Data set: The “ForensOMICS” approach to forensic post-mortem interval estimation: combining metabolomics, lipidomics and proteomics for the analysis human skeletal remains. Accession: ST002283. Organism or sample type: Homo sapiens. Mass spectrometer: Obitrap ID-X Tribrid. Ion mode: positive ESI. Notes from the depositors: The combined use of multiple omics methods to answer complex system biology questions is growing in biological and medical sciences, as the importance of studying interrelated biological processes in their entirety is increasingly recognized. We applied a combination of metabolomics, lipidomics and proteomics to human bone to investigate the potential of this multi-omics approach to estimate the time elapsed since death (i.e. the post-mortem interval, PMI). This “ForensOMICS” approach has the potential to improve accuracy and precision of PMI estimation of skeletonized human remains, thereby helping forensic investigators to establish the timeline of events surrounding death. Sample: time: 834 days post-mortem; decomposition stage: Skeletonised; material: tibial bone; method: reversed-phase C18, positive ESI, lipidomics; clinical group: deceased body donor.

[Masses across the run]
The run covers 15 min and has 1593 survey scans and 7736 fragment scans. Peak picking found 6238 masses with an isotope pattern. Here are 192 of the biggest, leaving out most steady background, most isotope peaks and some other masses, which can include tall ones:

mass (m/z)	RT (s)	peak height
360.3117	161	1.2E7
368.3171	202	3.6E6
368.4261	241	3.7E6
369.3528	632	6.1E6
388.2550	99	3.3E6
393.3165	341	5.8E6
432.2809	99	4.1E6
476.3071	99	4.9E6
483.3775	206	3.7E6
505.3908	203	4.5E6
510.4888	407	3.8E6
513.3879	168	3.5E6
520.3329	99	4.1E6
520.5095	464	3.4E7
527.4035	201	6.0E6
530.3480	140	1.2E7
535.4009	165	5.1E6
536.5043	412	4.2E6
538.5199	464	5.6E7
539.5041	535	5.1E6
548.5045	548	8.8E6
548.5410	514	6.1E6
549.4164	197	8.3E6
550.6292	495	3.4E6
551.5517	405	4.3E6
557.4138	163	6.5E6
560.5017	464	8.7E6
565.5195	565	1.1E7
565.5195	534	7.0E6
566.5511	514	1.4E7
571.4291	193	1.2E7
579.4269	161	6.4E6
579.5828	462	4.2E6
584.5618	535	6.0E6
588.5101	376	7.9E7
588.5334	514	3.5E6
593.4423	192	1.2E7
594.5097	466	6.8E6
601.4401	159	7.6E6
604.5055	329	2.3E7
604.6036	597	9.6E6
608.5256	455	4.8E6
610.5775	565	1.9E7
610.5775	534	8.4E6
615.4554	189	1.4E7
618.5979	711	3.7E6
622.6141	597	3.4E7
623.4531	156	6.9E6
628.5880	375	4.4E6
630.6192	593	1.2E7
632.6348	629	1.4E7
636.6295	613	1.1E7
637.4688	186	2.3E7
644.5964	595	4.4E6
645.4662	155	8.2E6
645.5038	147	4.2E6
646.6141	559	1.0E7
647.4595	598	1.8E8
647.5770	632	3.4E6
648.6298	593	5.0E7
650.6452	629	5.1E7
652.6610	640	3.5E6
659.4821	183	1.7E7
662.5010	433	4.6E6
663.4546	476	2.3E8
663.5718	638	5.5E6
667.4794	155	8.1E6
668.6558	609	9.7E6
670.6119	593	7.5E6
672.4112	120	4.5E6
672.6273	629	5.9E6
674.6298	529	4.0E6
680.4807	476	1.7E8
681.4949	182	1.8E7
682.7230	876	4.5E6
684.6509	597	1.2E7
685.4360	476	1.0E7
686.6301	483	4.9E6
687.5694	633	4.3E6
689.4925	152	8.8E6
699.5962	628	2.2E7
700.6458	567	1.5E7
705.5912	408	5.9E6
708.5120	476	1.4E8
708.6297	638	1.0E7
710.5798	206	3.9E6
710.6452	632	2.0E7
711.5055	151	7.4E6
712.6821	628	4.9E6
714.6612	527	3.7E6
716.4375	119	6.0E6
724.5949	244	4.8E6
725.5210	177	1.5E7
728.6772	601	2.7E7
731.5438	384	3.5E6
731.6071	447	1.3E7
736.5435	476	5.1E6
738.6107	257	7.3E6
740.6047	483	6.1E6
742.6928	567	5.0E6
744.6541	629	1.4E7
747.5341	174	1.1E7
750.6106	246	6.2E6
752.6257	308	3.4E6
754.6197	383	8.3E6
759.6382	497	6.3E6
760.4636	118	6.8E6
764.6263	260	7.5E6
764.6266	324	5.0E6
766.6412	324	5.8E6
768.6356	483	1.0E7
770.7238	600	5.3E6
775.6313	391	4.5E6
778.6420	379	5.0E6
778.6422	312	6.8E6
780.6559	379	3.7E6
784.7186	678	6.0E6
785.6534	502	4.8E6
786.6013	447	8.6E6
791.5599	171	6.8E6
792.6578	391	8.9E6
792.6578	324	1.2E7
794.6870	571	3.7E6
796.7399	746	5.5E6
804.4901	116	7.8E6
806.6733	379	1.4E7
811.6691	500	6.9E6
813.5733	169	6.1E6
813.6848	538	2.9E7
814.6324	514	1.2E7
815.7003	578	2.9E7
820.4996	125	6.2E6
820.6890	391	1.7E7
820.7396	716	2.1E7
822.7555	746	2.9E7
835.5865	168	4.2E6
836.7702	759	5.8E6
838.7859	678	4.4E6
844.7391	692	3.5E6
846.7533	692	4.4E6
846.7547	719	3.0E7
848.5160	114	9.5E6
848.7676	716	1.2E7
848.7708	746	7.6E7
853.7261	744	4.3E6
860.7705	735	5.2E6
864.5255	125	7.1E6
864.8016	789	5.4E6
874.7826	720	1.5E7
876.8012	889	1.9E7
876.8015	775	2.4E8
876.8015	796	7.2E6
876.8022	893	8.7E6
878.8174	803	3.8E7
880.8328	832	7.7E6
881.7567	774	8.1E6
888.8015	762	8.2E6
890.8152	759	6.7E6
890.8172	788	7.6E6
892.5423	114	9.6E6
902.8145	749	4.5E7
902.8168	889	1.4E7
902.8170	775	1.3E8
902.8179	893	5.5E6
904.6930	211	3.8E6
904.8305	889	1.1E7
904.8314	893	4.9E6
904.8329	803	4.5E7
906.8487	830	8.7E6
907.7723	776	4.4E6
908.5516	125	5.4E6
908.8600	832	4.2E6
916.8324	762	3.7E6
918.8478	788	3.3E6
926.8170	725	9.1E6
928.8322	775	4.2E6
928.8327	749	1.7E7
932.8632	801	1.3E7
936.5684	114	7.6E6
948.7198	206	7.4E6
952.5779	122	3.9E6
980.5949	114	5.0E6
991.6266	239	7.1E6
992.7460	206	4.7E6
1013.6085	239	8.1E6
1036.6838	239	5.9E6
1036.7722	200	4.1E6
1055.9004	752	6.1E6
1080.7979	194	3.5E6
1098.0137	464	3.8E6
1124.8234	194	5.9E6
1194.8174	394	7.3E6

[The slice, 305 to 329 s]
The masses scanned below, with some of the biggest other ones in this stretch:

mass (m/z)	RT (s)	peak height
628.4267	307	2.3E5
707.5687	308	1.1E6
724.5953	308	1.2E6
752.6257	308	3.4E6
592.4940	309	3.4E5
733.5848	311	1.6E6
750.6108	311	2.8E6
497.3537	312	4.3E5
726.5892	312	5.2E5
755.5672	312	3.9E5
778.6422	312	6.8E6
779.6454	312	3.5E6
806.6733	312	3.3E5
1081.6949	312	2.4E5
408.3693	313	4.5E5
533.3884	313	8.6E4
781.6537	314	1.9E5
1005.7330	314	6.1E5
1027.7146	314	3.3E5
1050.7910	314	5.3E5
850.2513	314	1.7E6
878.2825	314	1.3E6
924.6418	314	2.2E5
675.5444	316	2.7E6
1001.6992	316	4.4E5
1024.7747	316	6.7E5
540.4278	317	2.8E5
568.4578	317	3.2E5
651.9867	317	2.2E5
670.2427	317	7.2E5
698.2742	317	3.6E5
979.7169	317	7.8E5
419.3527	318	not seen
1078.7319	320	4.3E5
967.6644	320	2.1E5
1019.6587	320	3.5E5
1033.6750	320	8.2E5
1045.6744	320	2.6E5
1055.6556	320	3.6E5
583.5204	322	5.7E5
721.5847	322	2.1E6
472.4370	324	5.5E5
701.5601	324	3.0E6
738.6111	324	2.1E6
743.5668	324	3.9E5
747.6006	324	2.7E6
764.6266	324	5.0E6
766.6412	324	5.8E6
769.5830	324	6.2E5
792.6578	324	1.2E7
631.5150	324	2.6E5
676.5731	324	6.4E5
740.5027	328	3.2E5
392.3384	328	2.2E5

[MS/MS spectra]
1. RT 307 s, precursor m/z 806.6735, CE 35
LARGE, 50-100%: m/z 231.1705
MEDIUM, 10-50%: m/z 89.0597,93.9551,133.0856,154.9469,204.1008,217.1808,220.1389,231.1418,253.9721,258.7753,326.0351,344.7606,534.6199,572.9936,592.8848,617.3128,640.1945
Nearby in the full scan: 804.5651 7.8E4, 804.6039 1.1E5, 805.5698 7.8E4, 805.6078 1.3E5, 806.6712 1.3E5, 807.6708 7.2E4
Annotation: Low-mass fragments fit 89.0597 C4H9O2+.

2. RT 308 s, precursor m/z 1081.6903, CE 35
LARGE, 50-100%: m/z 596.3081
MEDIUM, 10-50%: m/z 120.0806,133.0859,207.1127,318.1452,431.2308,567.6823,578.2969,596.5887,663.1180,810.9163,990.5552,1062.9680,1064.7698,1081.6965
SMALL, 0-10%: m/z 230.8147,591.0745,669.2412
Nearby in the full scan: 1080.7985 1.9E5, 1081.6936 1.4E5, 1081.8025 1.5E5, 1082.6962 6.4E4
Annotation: Low-mass fragments fit 120.0806 C8H10N+. The spectrum may be mixed.

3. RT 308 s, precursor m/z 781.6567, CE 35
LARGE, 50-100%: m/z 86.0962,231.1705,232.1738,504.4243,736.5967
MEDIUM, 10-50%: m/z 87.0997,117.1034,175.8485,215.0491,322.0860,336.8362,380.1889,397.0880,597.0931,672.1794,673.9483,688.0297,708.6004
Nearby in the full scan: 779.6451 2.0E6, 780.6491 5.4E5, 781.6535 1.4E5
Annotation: Losses from the precursor: C2H7N to 736.5967. Low-mass fragments fit 86.0962 C5H12N+.

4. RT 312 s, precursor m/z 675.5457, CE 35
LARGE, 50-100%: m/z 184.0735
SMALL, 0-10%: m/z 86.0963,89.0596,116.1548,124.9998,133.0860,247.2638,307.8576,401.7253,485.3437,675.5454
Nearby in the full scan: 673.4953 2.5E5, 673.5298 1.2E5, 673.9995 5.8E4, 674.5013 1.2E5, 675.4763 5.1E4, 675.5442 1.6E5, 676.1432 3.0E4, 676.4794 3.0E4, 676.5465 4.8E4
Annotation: [M+H]+ of SM 32:1;O2, C37H75N2O6P (rule-based lipid annotation).
Peak formulas, by exact mass:
  675.5454 C37H76N2O6P+ (precursor)
  184.0735 C5H15NO4P+
  124.9998 C2H6O4P+
  86.0963 C5H12N+

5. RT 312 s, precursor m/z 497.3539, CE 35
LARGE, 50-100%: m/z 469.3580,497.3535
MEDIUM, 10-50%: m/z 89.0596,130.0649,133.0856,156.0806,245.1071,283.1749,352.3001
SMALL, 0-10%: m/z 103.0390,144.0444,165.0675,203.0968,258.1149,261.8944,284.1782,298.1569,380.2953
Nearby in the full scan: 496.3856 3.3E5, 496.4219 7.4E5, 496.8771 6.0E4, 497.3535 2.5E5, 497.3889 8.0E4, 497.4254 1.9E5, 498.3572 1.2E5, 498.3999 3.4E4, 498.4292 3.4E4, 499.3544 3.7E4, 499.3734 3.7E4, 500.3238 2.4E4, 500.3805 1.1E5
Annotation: Losses from the precursor: CO to 469.3580. Low-mass fragments fit 156.0806 C11H10N+, 130.0649 C9H8N+, 103.0390 C4H7O3+, 89.0596 C4H9O2+. The spectrum may be mixed.

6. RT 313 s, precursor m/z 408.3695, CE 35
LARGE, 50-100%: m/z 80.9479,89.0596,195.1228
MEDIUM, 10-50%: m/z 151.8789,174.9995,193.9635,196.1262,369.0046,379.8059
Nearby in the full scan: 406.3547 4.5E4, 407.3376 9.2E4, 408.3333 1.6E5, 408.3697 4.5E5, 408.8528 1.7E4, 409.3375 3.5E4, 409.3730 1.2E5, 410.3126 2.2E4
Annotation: Best ion formula, uncertain: C22H50NO5+. A better scan would help confirm this. Much of the strong signal is not assigned to this ion.

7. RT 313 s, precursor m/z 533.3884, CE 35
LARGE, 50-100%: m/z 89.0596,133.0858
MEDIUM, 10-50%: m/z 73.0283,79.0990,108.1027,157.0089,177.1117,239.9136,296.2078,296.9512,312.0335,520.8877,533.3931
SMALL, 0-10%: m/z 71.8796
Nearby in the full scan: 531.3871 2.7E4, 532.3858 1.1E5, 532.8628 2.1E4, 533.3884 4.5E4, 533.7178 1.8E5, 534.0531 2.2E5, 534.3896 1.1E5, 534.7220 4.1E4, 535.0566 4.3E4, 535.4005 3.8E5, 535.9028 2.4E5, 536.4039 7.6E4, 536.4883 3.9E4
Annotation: Low-mass fragments fit 89.0596 C4H9O2+, 73.0283 C3H5O2+. The spectrum may be mixed.

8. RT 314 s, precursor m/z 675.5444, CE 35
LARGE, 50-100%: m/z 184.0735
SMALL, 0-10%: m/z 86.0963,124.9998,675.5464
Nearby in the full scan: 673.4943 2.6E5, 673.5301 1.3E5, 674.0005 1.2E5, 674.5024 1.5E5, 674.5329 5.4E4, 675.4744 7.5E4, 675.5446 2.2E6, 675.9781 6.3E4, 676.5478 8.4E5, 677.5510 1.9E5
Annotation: C37H76N2O6P+; most likely C37H75N2O6P as [M+H]+. No structure assigned. (p = 0.96).
Peak formulas, by exact mass:
  675.5464 C37H76N2O6P+ (precursor)
  184.0735 C5H15NO4P+
  124.9998 C2H6O4P+
  86.0963 C5H12N+

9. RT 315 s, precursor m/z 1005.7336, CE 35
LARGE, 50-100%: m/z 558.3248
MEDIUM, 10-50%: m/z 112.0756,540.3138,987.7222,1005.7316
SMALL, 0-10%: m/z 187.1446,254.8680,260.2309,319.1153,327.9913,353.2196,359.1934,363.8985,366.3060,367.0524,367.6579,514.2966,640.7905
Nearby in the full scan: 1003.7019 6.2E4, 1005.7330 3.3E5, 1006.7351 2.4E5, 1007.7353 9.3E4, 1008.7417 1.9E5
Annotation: Losses from the precursor: H2O to 987.7222. Low-mass fragments fit 112.0756 C6H10NO+.

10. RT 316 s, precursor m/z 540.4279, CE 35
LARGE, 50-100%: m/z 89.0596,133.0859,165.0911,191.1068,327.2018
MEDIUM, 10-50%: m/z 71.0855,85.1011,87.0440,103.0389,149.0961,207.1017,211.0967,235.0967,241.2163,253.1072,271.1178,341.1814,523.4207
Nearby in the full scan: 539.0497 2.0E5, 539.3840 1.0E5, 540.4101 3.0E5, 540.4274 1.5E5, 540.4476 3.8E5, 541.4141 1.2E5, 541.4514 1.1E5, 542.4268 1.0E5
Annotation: Low-mass fragments fit 165.0911 C10H13O2+, 149.0961 C10H13O+, 103.0389 C4H7O3+, 89.0596 C4H9O2+, 87.0440 C4H7O2+, 85.1011 C6H13+, 71.0855 C5H11+. The spectrum may be mixed.

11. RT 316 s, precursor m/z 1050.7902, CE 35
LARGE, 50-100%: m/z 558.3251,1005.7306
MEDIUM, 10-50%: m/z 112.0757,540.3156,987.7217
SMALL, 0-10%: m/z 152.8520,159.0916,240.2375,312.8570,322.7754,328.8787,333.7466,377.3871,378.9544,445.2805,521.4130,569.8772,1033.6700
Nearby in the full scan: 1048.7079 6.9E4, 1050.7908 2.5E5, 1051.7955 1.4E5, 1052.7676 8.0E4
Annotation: Losses from the precursor: C2H7N to 1005.7306. Low-mass fragments fit 159.0916 C10H11N2+, 112.0757 C6H10NO+.

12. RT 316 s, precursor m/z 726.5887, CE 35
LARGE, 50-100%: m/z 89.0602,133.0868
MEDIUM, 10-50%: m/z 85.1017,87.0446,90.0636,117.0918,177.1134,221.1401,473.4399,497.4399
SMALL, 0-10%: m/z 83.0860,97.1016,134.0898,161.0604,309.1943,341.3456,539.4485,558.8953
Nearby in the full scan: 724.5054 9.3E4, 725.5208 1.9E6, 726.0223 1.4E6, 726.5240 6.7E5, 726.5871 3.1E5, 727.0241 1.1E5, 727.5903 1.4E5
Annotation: Low-mass fragments fit 97.1016 C7H13+, 89.0602 C4H9O2+, 87.0446 C4H7O2+, 85.1017 C6H13+, 83.0860 C6H11+. The spectrum may be mixed.

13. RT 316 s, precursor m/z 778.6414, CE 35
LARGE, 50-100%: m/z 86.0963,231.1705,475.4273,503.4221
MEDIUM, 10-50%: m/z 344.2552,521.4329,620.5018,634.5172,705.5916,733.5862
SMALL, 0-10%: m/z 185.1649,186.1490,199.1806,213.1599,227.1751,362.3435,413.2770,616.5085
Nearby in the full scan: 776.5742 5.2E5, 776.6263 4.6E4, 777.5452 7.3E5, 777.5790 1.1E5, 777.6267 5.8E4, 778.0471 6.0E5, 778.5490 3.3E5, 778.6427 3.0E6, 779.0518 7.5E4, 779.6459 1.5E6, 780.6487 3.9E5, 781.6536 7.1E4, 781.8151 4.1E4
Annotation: Low-mass fragments fit 86.0963 C5H12N+.

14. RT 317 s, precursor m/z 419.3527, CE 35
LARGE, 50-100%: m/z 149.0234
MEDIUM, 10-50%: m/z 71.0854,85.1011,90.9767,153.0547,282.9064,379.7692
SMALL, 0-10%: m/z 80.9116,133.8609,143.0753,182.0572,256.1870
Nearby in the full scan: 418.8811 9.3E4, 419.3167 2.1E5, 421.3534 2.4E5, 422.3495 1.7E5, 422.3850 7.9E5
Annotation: Best ion formula, uncertain: C27H47O3+. A better scan would help confirm this.

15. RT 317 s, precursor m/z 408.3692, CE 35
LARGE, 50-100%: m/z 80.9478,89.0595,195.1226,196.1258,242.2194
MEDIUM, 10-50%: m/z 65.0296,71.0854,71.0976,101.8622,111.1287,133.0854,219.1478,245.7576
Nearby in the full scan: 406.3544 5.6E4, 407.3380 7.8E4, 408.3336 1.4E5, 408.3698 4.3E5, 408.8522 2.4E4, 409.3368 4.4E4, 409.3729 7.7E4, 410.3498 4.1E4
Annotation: Best ion formula, uncertain: C22H50NO5+. A better scan would help confirm this.

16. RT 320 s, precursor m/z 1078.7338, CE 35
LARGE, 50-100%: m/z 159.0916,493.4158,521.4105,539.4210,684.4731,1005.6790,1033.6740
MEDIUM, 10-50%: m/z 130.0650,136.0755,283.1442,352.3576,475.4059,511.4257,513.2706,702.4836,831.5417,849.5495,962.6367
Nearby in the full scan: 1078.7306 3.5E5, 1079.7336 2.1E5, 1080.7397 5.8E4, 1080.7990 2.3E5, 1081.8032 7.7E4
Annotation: Losses from the precursor: C2H7N to 1033.6740. Low-mass fragments fit 159.0916 C10H11N2+, 136.0755 C8H10NO+, 130.0650 C9H8N+.

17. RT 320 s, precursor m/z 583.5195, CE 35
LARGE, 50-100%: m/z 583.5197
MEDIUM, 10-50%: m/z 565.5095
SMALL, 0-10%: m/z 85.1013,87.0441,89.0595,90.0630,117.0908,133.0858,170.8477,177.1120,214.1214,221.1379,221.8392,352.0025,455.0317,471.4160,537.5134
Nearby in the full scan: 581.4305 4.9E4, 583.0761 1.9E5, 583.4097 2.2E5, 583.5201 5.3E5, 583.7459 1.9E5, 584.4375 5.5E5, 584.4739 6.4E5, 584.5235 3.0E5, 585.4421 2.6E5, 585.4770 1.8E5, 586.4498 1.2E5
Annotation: Losses from the precursor: H2O to 565.5095. Low-mass fragments fit 89.0595 C4H9O2+. The spectrum may be mixed.

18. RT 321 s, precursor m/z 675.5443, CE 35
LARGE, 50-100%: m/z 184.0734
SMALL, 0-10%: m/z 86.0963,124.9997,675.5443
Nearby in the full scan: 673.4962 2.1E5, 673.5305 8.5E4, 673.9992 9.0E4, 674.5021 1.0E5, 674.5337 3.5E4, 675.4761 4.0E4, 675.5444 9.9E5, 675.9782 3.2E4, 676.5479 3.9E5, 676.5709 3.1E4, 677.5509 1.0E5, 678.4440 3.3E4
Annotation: C37H76N2O6P+; most likely C37H75N2O6P as [M+H]+. No structure assigned. (p = 0.96).
Peak formulas, by exact mass:
  675.5443 C37H76N2O6P+ (precursor)
  184.0734 C5H15NO4P+
  124.9997 C2H6O4P+
  86.0963 C5H12N+

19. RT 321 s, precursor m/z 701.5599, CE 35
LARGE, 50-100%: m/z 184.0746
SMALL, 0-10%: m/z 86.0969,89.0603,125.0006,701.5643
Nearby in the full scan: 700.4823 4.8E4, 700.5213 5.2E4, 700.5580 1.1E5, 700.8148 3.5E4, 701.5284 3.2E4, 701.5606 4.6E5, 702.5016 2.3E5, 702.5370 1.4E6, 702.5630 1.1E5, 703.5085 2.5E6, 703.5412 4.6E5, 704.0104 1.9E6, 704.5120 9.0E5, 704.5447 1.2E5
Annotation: Level 3: SM 34:2;O2 | C39H77N2O6P | [M+H]+. Sum composition; the individual chains are not resolved.
Peak formulas, by exact mass:
  701.5643 C39H78N2O6P+ (precursor)
  184.0746 C12H10NO+
  86.0969 C5H12N+

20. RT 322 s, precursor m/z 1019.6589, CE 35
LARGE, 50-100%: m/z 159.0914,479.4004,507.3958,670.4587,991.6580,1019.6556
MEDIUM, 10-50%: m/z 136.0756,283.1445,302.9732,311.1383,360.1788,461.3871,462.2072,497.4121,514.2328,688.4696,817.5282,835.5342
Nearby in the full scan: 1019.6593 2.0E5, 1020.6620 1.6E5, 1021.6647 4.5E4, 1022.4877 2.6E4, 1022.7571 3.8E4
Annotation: Low-mass fragments fit 159.0914 C10H11N2+, 136.0756 C8H10NO+.

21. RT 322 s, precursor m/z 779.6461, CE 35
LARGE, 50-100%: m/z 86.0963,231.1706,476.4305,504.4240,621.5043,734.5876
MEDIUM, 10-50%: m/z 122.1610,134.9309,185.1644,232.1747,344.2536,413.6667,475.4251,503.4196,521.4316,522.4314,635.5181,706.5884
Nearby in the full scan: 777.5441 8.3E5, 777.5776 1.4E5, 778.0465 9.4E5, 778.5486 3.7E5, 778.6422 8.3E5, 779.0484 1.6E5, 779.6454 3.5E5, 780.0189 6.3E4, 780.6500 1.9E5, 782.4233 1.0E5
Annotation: Losses from the precursor: C2H7N to 734.5876. Low-mass fragments fit 86.0963 C5H12N+.

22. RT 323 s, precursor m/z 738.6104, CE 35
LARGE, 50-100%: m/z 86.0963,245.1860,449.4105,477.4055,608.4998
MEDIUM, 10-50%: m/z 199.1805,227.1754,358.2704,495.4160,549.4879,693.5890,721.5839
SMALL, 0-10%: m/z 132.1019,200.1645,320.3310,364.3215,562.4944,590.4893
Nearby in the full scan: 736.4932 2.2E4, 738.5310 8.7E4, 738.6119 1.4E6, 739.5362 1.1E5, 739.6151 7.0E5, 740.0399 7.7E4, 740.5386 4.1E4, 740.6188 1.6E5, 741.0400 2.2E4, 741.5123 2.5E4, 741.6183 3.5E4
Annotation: Best ion formula, uncertain: C41H80N5O6+. (p = 0.52).
Peak formulas, by exact mass:
  721.5839 C41H77N4O6+
  693.5890 C40H77N4O5+
  608.4998 C35H66N3O5+
  590.4893 C35H64N3O4+
  562.4944 C34H64N3O3+
  549.4879 C35H65O4+
  495.4160 C29H55N2O4+
  477.4055 C29H53N2O3+
  449.4105 C28H53N2O2+
  364.3215 C23H42NO2+
  358.2704 C18H36N3O4+
  320.3310 C22H42N+
  245.1860 C12H25N2O3+
  227.1754 C12H23N2O2+
  200.1645 C11H22NO2+
  199.1805 C11H23N2O+
  132.1019 C6H14NO2+
  86.0963 C5H12N+

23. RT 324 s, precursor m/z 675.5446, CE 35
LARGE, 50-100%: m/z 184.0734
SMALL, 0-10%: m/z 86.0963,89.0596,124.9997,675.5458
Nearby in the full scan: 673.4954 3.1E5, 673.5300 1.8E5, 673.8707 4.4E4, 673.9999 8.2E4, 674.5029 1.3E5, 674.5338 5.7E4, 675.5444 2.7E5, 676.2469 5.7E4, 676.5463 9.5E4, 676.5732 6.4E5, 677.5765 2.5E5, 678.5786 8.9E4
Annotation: sphingomyelin; SM 32:1;O2; C37H75N2O6P; [M+H]+. Only the total of carbons and double bonds is known.
Peak formulas, by exact mass:
  675.5458 C37H76N2O6P+ (precursor)
  184.0734 C5H15NO4P+
  124.9997 C2H6O4P+
  86.0963 C5H12N+

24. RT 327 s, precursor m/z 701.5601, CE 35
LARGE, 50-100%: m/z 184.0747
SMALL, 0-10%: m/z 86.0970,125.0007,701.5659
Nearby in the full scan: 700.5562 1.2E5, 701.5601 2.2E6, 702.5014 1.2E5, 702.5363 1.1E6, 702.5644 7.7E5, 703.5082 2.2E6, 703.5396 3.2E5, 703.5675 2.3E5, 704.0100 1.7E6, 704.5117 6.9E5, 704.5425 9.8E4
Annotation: Lipid SM 34:2;O2 (C39H77N2O6P, [M+H]+); chains and positions are not fixed. (p = 0.97).
Peak formulas, by exact mass:
  701.5659 C39H78N2O6P+ (precursor)
  184.0747 C12H10NO+
  125.0007 C2H6O4P+
  86.0970 C5H12N+

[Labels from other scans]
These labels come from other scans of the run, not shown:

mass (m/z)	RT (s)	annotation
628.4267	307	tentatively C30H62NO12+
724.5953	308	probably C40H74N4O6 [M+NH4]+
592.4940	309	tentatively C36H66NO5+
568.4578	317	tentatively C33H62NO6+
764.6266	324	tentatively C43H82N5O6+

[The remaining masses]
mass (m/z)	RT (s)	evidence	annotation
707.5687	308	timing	probably [M+H]+ of the molecule that gives 724.5953 (C40H74N4O6)
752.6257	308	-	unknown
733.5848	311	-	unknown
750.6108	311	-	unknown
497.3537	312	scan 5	unknown
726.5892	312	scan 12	unknown
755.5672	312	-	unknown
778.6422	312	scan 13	unknown
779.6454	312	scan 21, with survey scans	probably an isotope peak of 778.6422
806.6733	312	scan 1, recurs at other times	unknown (perhaps background, or a peak's tail)
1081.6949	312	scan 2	unknown
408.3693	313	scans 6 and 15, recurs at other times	tentatively C22H50NO5+ (the spectrum may be mixed) (perhaps background, or a peak's tail)
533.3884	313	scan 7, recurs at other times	unknown (perhaps background, or a peak's tail)
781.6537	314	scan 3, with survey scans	probably an isotope peak of 778.6422
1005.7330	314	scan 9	unknown
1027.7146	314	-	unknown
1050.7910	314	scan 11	unknown
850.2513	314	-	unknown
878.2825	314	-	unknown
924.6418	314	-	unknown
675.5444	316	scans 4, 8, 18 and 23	SM 32:1;O2, C37H75N2O6P [M+H]+
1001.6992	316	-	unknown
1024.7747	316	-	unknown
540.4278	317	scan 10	unknown
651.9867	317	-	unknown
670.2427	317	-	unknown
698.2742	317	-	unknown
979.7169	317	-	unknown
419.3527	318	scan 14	tentatively C27H47O3+ (not in the survey scan, so doubtful)
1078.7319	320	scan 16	unknown
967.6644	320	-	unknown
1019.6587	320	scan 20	unknown
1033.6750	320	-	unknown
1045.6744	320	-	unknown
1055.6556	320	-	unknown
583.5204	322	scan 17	unknown
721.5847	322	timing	probably [M+H]+ of the molecule that gives 738.6111 (tentatively C41H76N4O6)
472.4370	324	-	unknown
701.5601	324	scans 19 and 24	SM 34:2;O2, C39H77N2O6P [M+H]+
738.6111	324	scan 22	tentatively C41H80N5O6+, which with 721.5847 and 743.5668 fits [M+NH4]+ of C41H76N4O6
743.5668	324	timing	probably [M+Na]+ of the molecule that gives 738.6111 (tentatively C41H76N4O6)
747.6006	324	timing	probably [M+H]+ of the molecule that gives 764.6266 (tentatively C43H78N4O6)
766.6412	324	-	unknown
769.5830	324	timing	probably [M+Na]+ of the molecule that gives 764.6266 (tentatively C43H78N4O6)
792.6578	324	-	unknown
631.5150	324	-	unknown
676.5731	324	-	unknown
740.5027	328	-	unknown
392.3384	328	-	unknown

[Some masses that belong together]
- At 308 s, 2 masses probably come from one molecule, C40H74N4O6: 724.5953 [M+NH4]+ and 707.5687 [M+H]+.
- At 324 s, 3 masses probably come from one molecule, C41H76N4O6: 738.6111 [M+NH4]+, 721.5847 [M+H]+ and 743.5668 [M+Na]+.
- At 324 s, 3 masses probably come from one molecule, C43H78N4O6: 764.6266 [M+NH4]+, 747.6006 [M+H]+ and 769.5830 [M+Na]+.